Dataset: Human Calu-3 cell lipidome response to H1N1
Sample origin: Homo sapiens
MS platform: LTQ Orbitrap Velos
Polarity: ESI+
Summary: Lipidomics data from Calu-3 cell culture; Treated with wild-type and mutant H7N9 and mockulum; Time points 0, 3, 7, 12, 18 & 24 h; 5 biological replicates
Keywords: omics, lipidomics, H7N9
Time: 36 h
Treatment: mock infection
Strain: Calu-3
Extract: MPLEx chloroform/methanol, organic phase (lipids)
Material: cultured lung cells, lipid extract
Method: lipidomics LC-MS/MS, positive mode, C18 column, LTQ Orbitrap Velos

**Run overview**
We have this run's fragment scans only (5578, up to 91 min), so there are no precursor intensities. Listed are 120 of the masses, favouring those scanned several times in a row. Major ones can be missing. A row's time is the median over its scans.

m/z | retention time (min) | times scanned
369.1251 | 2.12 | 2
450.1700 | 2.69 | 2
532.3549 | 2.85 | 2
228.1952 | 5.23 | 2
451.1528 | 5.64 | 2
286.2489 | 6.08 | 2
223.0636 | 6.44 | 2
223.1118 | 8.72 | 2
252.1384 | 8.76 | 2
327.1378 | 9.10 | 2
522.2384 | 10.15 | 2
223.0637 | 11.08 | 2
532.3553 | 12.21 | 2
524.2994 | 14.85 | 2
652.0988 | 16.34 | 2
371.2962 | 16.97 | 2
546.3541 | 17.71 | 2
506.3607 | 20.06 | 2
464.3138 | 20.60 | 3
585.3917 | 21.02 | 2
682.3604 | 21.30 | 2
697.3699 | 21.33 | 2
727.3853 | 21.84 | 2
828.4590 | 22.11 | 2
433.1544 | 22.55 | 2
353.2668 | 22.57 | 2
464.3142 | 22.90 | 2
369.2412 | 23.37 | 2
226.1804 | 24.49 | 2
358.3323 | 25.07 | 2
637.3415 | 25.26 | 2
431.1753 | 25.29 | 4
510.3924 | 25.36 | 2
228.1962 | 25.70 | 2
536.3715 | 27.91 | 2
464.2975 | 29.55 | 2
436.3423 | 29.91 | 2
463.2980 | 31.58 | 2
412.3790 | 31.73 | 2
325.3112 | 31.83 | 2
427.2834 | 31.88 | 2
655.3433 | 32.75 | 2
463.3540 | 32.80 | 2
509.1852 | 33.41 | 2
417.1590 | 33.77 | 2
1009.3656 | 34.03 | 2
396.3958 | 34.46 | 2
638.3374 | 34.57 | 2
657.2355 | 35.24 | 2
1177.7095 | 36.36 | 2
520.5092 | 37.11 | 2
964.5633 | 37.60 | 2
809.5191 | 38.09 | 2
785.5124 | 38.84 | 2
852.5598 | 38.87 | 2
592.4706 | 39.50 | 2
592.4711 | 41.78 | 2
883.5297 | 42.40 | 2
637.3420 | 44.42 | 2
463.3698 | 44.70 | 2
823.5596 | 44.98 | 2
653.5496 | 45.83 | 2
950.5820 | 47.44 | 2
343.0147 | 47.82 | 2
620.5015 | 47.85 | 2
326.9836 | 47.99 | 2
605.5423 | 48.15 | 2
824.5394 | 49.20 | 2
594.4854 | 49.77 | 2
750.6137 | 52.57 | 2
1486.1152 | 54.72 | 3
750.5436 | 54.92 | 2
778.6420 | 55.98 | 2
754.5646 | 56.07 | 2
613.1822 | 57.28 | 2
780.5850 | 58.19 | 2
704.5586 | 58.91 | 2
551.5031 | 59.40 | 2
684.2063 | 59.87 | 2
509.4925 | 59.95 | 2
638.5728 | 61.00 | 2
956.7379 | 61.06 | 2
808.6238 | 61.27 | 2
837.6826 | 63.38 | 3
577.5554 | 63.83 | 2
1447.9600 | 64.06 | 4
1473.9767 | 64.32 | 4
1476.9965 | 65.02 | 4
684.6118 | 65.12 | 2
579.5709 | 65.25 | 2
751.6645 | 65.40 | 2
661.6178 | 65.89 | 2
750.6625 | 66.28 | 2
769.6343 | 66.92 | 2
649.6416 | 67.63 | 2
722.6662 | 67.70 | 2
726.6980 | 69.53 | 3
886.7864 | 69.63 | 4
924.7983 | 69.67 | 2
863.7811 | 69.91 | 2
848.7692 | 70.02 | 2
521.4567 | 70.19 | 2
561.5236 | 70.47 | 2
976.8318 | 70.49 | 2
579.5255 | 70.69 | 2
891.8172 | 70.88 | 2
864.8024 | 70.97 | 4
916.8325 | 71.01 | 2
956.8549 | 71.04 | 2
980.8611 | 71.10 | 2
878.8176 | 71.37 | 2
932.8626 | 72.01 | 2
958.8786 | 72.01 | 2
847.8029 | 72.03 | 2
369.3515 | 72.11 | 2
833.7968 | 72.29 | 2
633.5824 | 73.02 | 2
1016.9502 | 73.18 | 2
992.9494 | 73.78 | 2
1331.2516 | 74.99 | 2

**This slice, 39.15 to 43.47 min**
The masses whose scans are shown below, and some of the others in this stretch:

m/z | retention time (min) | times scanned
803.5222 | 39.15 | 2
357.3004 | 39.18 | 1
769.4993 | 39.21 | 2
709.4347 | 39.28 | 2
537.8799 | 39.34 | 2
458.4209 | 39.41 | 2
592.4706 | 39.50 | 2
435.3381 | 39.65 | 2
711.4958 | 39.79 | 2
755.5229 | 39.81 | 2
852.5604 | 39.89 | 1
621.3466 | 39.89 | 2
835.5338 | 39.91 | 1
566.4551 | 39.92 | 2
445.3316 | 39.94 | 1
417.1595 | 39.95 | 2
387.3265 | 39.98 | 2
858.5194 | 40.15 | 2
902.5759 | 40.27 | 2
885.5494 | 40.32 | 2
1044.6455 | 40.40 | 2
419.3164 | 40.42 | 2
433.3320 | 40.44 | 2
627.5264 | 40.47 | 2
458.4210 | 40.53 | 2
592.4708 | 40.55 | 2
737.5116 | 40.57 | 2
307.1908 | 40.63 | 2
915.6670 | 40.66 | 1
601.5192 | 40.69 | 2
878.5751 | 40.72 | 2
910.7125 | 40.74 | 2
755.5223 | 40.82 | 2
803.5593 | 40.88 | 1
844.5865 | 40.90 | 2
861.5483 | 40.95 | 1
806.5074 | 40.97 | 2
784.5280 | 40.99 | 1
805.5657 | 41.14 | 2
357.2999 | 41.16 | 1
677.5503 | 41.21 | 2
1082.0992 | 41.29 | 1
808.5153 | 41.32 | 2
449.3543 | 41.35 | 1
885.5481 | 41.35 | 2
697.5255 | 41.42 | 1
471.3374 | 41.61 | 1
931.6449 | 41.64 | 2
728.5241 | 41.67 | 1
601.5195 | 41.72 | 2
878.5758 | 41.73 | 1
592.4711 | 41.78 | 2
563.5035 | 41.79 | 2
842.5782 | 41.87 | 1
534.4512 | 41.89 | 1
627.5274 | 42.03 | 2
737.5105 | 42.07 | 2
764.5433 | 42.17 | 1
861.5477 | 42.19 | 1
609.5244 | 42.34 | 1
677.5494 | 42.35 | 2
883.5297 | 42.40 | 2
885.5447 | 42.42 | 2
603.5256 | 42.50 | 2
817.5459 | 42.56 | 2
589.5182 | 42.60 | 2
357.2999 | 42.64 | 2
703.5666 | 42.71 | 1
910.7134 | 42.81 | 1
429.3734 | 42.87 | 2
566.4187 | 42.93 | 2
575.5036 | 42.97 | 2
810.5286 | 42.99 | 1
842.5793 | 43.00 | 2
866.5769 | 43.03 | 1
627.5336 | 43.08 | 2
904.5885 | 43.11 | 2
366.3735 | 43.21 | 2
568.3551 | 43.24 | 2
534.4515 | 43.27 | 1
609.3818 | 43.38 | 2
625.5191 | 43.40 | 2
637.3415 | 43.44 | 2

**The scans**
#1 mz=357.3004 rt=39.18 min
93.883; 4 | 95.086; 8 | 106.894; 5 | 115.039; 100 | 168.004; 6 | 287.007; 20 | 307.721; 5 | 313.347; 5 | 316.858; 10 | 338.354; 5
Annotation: Likely formula C21H40O4 ([M+H]+, ion C21H41O4+). Estimated probability 0.92. Class: Fatty Acyls.
Assigned peaks:
- 95.086: C7H11+
- 115.039: C5H7O3+

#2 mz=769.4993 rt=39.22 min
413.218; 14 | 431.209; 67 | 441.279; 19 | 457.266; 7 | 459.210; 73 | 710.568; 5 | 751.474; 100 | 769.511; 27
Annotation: Best ion formula, uncertain: C40H75NaO10P+. This scan alone may not settle the call. Some main peaks are unassigned, so the spectrum may be mixed.

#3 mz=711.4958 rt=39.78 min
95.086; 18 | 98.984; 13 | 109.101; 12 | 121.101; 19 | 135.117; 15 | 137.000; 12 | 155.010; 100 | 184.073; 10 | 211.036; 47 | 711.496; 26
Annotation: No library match. Ranked ion formulas (unconfirmed): C40H72O8P+ 0.59. Top candidate: [M+H]+ of C40H71O8P. Under C40H72O8P+: fragments: 211.036 C6H12O6P+, 155.010 C3H8O5P+, 137.000 C3H6O4P+, 135.117 C10H15+, 121.101 C9H13+, 109.101 C8H13+, 98.984 H4O4P+, 95.086 C7H11+.

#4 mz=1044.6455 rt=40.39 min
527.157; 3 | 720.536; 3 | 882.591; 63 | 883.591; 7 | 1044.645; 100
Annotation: Tentatively CCCC=CCCC=CC(O)C(COC1OC(CO)C(OC2OC(CO)C(OC3OC(CO)C(O)C(O)C3O)C(O)C2O)C(O)C1O)NC(=O)CCCCCCCCCCCCCCCCCCCCC or a related isomer (C52H95NO18, [M+Na]+). Estimated probability 0.52. Class: Sphingolipids.
Assigned peaks:
- 720.536: C40H75NNaO8+
- 882.591: C46H85NNaO13+
- 1044.645: C52H95NNaO18+ precursor

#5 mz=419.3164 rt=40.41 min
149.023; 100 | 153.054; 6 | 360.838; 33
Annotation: Likely formula C26H42O4 ([M+H]+, ion C26H43O4+). Estimated probability 0.87. Class: Benzene and substituted derivatives.
Assigned peaks:
- 149.023: C8H5O3+
- 153.054: C8H9O3+

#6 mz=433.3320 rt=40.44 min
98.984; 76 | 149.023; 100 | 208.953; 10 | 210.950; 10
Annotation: Best ion formula, uncertain: C27H45O4+. Estimated probability 0.58.
Ranked candidates for C27H44O4 [M+H]+:
- 2-O-decyl 1-O-nonyl benzene-1,2-dicarboxylate, CCCCCCCCCCOC(=O)c1ccccc1C(=O)OCCCCCCCCC, p=0.16
- none of these, p=0.84
Assigned peaks:
- 149.023: C8H5O3+

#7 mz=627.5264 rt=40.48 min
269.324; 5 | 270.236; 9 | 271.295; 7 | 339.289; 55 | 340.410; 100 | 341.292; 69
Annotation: Best ion formula, uncertain: C41H69O4+. What was isolated is the M+2 isotope of that ion.

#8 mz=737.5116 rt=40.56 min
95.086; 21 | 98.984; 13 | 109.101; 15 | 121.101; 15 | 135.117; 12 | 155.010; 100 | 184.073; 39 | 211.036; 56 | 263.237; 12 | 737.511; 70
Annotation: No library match. Ranked ion formulas (unconfirmed): C42H74O8P+ 0.57. Top candidate: [M+H]+ of C42H73O8P. Under C42H74O8P+: assigned ions: 263.237 C18H31O+, 211.036 C6H12O6P+, 155.010 C3H8O5P+, 135.117 C10H15+, 121.101 C9H13+, 109.101 C8H13+, 98.984 H4O4P+, 95.086 C7H11+.

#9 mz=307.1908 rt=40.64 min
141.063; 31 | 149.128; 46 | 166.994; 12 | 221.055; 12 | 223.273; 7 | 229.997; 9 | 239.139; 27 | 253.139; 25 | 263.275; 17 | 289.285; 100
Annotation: Ion formula C18H27O4+; adduct and structure open. This scan alone may not settle the call. Some main peaks are unassigned, so the spectrum may be mixed.

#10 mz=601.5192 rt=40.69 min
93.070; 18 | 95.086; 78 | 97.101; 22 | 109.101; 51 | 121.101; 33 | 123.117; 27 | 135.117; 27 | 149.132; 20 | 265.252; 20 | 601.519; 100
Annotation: Likely formula C39H70O5 ([M+H-H2O]+, ion C39H69O4+). Estimated probability 0.84.
Assigned peaks:
- 93.070: C7H9+
- 95.086: C7H11+
- 97.101: C7H13+
- 109.101: C8H13+
- 121.101: C9H13+
- 123.117: C9H15+
- 135.117: C10H15+
- 149.132: C11H17+
- 265.252: C18H33O+
- 601.519: C39H69O4+ precursor

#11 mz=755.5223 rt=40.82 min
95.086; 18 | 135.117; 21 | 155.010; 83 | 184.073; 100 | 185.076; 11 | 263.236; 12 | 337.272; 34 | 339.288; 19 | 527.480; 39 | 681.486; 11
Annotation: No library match. No formula scored well. Small ions: 135.117 C10H15+, 95.086 C7H11+.

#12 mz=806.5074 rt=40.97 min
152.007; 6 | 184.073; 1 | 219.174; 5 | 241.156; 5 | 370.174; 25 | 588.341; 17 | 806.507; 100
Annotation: Tentatively CC(C)Cc1cc(Cn2c(=O)n(Cc3cc(CC(C)C)c(O)c(C(C)(C)C)c3)c(=O)n(Cc3cc(CC(C)C)c(O)c(C(C)(C)C)c3)c2=O)cc(C(C)(C)C)c1O or a related isomer (C48H69N3O6, [M+Na]+). Estimated probability 0.51. Class: Benzene and substituted derivatives.
Assigned peaks:
- 152.007: C3H3N3NaO3+
- 219.174: C15H23O+
- 241.156: C15H22NaO+
- 370.174: C18H25N3NaO4+
- 806.507: C48H69N3NaO6+ precursor

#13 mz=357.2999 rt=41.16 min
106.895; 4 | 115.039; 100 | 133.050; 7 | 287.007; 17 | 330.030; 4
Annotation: Likely formula C21H40O4 ([M+H]+, ion C21H41O4+). Estimated probability 0.98. Class: Fatty Acyls.
Assigned peaks:
- 115.039: C5H7O3+
- 133.050: C5H9O4+

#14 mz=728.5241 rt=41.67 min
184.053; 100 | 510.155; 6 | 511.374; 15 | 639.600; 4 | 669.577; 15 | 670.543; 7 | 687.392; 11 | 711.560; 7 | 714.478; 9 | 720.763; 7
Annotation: Best ion formula, uncertain: C40H75NO8P+.

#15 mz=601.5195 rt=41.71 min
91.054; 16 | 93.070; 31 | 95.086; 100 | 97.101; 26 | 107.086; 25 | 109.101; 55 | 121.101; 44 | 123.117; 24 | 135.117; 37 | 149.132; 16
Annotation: Likely formula C39H70O5 ([M+H-H2O]+, ion C39H69O4+). Estimated probability 0.83.
Assigned peaks:
- 91.054: C7H7+
- 93.070: C7H9+
- 95.086: C7H11+
- 97.101: C7H13+
- 107.086: C8H11+
- 109.101: C8H13+
- 121.101: C9H13+
- 123.117: C9H15+
- 135.117: C10H15+
- 149.132: C11H17+

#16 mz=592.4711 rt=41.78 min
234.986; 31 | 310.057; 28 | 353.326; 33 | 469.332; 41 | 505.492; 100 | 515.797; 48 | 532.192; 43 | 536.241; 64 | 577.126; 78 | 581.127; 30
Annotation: Ion formula C32H67NO6P+; adduct and structure open. This scan alone may not settle the call.

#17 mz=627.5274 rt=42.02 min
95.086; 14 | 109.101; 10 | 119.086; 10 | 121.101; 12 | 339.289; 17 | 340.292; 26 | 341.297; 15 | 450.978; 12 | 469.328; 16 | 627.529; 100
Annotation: Best ion formula, uncertain: C41H69O4+. What was isolated is the M+2 isotope of that ion. Estimated probability 0.50.

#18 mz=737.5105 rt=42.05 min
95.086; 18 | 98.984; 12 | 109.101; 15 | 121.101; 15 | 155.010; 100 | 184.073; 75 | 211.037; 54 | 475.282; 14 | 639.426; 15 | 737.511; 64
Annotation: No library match. No formula scored well. Small ions: 121.101 C9H13+, 109.101 C8H13+, 95.086 C7H11+.

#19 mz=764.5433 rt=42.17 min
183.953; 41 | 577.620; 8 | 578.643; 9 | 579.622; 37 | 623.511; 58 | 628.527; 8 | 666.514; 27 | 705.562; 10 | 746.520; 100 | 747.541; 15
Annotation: Best ion formula, uncertain: C40H79NO10P+. Another ion of the same compound would help confirm this. Some main peaks are unassigned, so the spectrum may be mixed.

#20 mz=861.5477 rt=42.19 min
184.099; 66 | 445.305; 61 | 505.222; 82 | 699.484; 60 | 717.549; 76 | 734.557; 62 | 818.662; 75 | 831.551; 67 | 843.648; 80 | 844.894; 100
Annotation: Ion formula C45H82O13P+; adduct and structure open. Another ion of the same compound would help confirm this.

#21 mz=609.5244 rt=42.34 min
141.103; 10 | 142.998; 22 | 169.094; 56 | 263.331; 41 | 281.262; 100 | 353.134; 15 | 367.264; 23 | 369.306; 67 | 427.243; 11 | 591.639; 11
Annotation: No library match. No formula scored well. Small ions: 142.998 C5H3O5+, 141.103 C7H13N2O+.

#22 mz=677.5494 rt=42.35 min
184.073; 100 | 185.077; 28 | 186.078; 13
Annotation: Reads as inorganic or metal-containing ion. This scan alone may not settle the call. Estimated probability 0.59.

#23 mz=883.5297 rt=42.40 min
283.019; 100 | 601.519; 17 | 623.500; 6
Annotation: Likely formula C45H81O13P ([M+Na]+, ion C45H81NaO13P+). Estimated probability 0.97. Class: Glycerophospholipids.
Assigned peaks:
- 283.019: C6H13NaO9P+

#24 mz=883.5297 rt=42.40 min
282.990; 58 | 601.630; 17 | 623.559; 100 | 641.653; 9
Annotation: Likely formula C45H81O13P ([M+Na]+, ion C45H81NaO13P+). Estimated probability 0.90. Class: Glycerophospholipids. This scan alone may not settle the call.

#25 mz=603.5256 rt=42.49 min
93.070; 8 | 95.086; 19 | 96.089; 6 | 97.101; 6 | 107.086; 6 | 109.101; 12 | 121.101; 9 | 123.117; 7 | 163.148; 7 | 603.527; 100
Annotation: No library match. Ranked ion formulas (unconfirmed): C41H67N2O+ 0.21. Small ions: 163.148 C12H19+, 123.117 C9H15+, 121.101 C9H13+, 109.101 C8H13+, 107.086 C8H11+, 97.101 C7H13+, 95.086 C7H11+, 93.070 C7H9+.

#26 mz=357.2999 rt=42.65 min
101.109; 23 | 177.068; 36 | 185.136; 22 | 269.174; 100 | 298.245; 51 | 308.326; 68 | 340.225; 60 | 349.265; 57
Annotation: Best ion formula, uncertain: C21H41O4+. This scan alone may not settle the call.

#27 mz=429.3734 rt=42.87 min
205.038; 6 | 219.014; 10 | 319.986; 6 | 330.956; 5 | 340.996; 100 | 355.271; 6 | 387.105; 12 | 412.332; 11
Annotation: Ion formula C29H49O2+; adduct and structure open. This scan alone may not settle the call. Some main peaks are unassigned, so the spectrum may be mixed.

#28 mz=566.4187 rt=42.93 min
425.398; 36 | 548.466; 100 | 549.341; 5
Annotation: LPE 24:0, C29H60NO7P, [M+H]+; lysophosphatidylethanolamine by its class-specific fragments.
Assigned peaks:
- 425.398: C27H53O3+

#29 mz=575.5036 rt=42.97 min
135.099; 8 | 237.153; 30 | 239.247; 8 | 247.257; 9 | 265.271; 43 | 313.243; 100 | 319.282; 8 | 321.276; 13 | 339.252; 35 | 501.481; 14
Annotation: Ion formula C37H67O4+; adduct and structure open. This scan alone may not settle the call.

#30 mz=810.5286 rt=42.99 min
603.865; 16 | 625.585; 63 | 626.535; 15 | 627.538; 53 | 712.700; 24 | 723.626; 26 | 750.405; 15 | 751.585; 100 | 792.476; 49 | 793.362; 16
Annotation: Best ion formula, uncertain: C44H77NO10P+.

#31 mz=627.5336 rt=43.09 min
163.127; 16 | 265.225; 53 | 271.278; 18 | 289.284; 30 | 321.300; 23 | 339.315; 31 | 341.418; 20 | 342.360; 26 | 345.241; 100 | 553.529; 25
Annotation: Ion formula C41H71O4+; adduct and structure open. This scan alone may not settle the call.

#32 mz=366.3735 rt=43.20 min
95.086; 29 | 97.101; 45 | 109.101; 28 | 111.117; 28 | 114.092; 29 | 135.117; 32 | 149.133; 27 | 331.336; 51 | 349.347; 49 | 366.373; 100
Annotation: Likely formula C24H47NO ([M+H]+, ion C24H48NO+). Estimated probability 0.98. Class: Fatty Acyls.
Assigned peaks:
- 95.086: C7H11+
- 97.101: C7H13+
- 109.101: C8H13+
- 111.117: C8H15+
- 114.092: C6H12NO+
- 135.117: C10H15+
- 149.133: C11H17+
- 331.336: C24H43+ loss of H2O + NH3
- 349.347: C24H45O+ loss of NH3
- 366.373: C24H48NO+ precursor

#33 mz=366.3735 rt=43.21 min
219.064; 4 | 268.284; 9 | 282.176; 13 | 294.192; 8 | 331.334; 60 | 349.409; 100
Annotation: Ion formula C24H48NO+; adduct and structure open. This scan alone may not settle the call. Some main peaks are unassigned, so the spectrum may be mixed.

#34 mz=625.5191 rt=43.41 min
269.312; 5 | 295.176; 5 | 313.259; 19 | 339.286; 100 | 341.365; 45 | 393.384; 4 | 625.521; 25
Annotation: Ion formula C41H69O4+; adduct and structure open. This scan alone may not settle the call. Some main peaks are unassigned, so the spectrum may be mixed.

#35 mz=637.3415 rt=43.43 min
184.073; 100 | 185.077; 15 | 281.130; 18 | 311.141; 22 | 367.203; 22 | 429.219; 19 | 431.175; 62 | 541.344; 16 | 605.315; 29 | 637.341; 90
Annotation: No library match. No formula scored well. Neutral losses: CH4O to 605.315.

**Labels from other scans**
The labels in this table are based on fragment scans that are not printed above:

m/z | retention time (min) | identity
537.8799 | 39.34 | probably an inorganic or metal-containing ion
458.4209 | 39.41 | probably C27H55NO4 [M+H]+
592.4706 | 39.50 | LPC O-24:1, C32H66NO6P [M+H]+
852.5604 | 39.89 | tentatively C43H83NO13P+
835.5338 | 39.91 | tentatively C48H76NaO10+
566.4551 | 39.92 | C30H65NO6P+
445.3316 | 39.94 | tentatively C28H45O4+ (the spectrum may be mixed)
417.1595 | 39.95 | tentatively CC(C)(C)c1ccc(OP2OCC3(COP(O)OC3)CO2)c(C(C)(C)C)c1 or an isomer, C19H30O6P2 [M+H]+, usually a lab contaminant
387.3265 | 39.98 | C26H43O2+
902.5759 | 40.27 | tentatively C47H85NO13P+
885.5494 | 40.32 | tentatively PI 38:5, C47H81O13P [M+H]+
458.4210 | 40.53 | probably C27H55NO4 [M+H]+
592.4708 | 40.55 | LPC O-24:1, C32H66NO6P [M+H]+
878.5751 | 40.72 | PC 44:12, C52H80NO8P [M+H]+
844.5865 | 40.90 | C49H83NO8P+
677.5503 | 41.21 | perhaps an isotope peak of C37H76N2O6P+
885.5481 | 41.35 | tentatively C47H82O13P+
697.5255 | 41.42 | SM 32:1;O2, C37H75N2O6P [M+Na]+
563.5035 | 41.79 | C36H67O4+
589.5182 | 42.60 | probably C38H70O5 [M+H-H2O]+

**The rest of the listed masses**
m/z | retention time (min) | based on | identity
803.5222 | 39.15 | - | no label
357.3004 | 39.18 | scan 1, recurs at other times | probably C21H40O4 [M+H]+ (perhaps background, or a peak's tail)
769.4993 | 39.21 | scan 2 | tentatively C40H75NaO10P+ (the spectrum may be mixed)
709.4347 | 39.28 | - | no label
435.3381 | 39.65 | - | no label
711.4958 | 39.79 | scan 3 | no label
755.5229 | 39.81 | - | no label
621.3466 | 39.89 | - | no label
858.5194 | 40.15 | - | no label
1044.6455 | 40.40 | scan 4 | tentatively CCCC=CCCC=CC(O)C(COC1OC(CO)C(OC2OC(CO)C(OC3OC(CO)C(O)C(O)C3O)C(O)C2O)C(O)C1O)NC(=O)CCCCCCCCCCCCCCCCCCCCC or an isomer, C52H95NO18 [M+Na]+
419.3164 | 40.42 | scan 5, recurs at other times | probably C26H42O4 [M+H]+ (perhaps background, or a peak's tail)
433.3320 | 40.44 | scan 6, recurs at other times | tentatively C27H45O4+ (perhaps background, or a peak's tail)
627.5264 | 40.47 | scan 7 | perhaps an isotope peak of C41H69O4+
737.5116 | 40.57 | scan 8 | no label
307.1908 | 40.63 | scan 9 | probably C18H27O4+ (the spectrum may be mixed)
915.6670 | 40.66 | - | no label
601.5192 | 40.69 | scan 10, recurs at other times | probably C39H70O5 [M+H-H2O]+ (perhaps background, or a peak's tail)
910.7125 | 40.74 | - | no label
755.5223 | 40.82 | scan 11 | no label
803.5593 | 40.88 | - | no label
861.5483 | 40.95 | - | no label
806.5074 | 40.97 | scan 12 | tentatively CC(C)Cc1cc(Cn2c(=O)n(Cc3cc(CC(C)C)c(O)c(C(C)(C)C)c3)c(=O)n(Cc3cc(CC(C)C)c(O)c(C(C)(C)C)c3)c2=O)cc(C(C)(C)C)c1O or an isomer, C48H69N3O6 [M+Na]+, usually a lab contaminant
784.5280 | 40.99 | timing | probably [M+H]+ of the molecule that gives 806.5074 (C48H69N3O6), usually a lab contaminant
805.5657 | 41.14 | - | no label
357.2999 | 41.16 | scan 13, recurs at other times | probably C21H40O4 [M+H]+ (perhaps background, or a peak's tail)
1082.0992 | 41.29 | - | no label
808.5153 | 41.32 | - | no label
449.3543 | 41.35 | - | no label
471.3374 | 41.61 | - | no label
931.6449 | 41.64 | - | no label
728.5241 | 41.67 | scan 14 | tentatively C40H75NO8P+
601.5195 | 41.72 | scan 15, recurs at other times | probably C39H70O5 [M+H-H2O]+ (perhaps background, or a peak's tail)
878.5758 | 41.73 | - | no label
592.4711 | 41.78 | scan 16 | probably C32H67NO6P+
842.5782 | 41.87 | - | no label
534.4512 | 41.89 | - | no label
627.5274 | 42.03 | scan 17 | perhaps an isotope peak of C41H69O4+
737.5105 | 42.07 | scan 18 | no label
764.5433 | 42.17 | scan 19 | tentatively C40H79NO10P+ (the spectrum may be mixed)
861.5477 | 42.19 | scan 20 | probably C45H82O13P+
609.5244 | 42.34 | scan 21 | no label
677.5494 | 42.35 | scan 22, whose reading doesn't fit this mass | no label
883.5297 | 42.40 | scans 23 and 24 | probably C45H81O13P [M+Na]+
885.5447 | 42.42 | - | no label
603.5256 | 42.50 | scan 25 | no label
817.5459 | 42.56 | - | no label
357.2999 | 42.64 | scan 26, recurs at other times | tentatively C21H41O4+ (perhaps background, or a peak's tail)
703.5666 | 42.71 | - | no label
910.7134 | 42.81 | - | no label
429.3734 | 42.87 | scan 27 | probably C29H49O2+ (the spectrum may be mixed)
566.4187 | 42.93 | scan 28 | LPE 24:0, C29H60NO7P [M+H]+
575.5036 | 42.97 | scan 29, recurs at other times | probably C37H67O4+ (perhaps background, or a peak's tail)
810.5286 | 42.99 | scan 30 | tentatively C44H77NO10P+
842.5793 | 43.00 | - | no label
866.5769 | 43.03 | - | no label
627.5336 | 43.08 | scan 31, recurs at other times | probably C41H71O4+ (perhaps background, or a peak's tail)
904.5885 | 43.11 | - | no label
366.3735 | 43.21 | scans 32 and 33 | probably C24H47NO [M+H]+
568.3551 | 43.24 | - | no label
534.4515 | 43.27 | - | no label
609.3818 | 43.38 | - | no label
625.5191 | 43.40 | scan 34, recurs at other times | probably C41H69O4+ (the spectrum may be mixed) (perhaps background, or a peak's tail)
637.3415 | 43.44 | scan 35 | no label

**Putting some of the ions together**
- At 40.97 min, 2 masses probably come from one molecule, tentatively CC(C)Cc1cc(Cn2c(=O)n(Cc3cc(CC(C)C)c(O)c(C(C)(C)C)c3)c(=O)n(Cc3cc(CC(C)C)c(O)c(C(C)(C)C)c3)c2=O)cc(C(C)(C)C)c1O or an isomer (C48H69N3O6), usually a lab contaminant: 806.5074 [M+Na]+ and 784.5280 [M+H]+.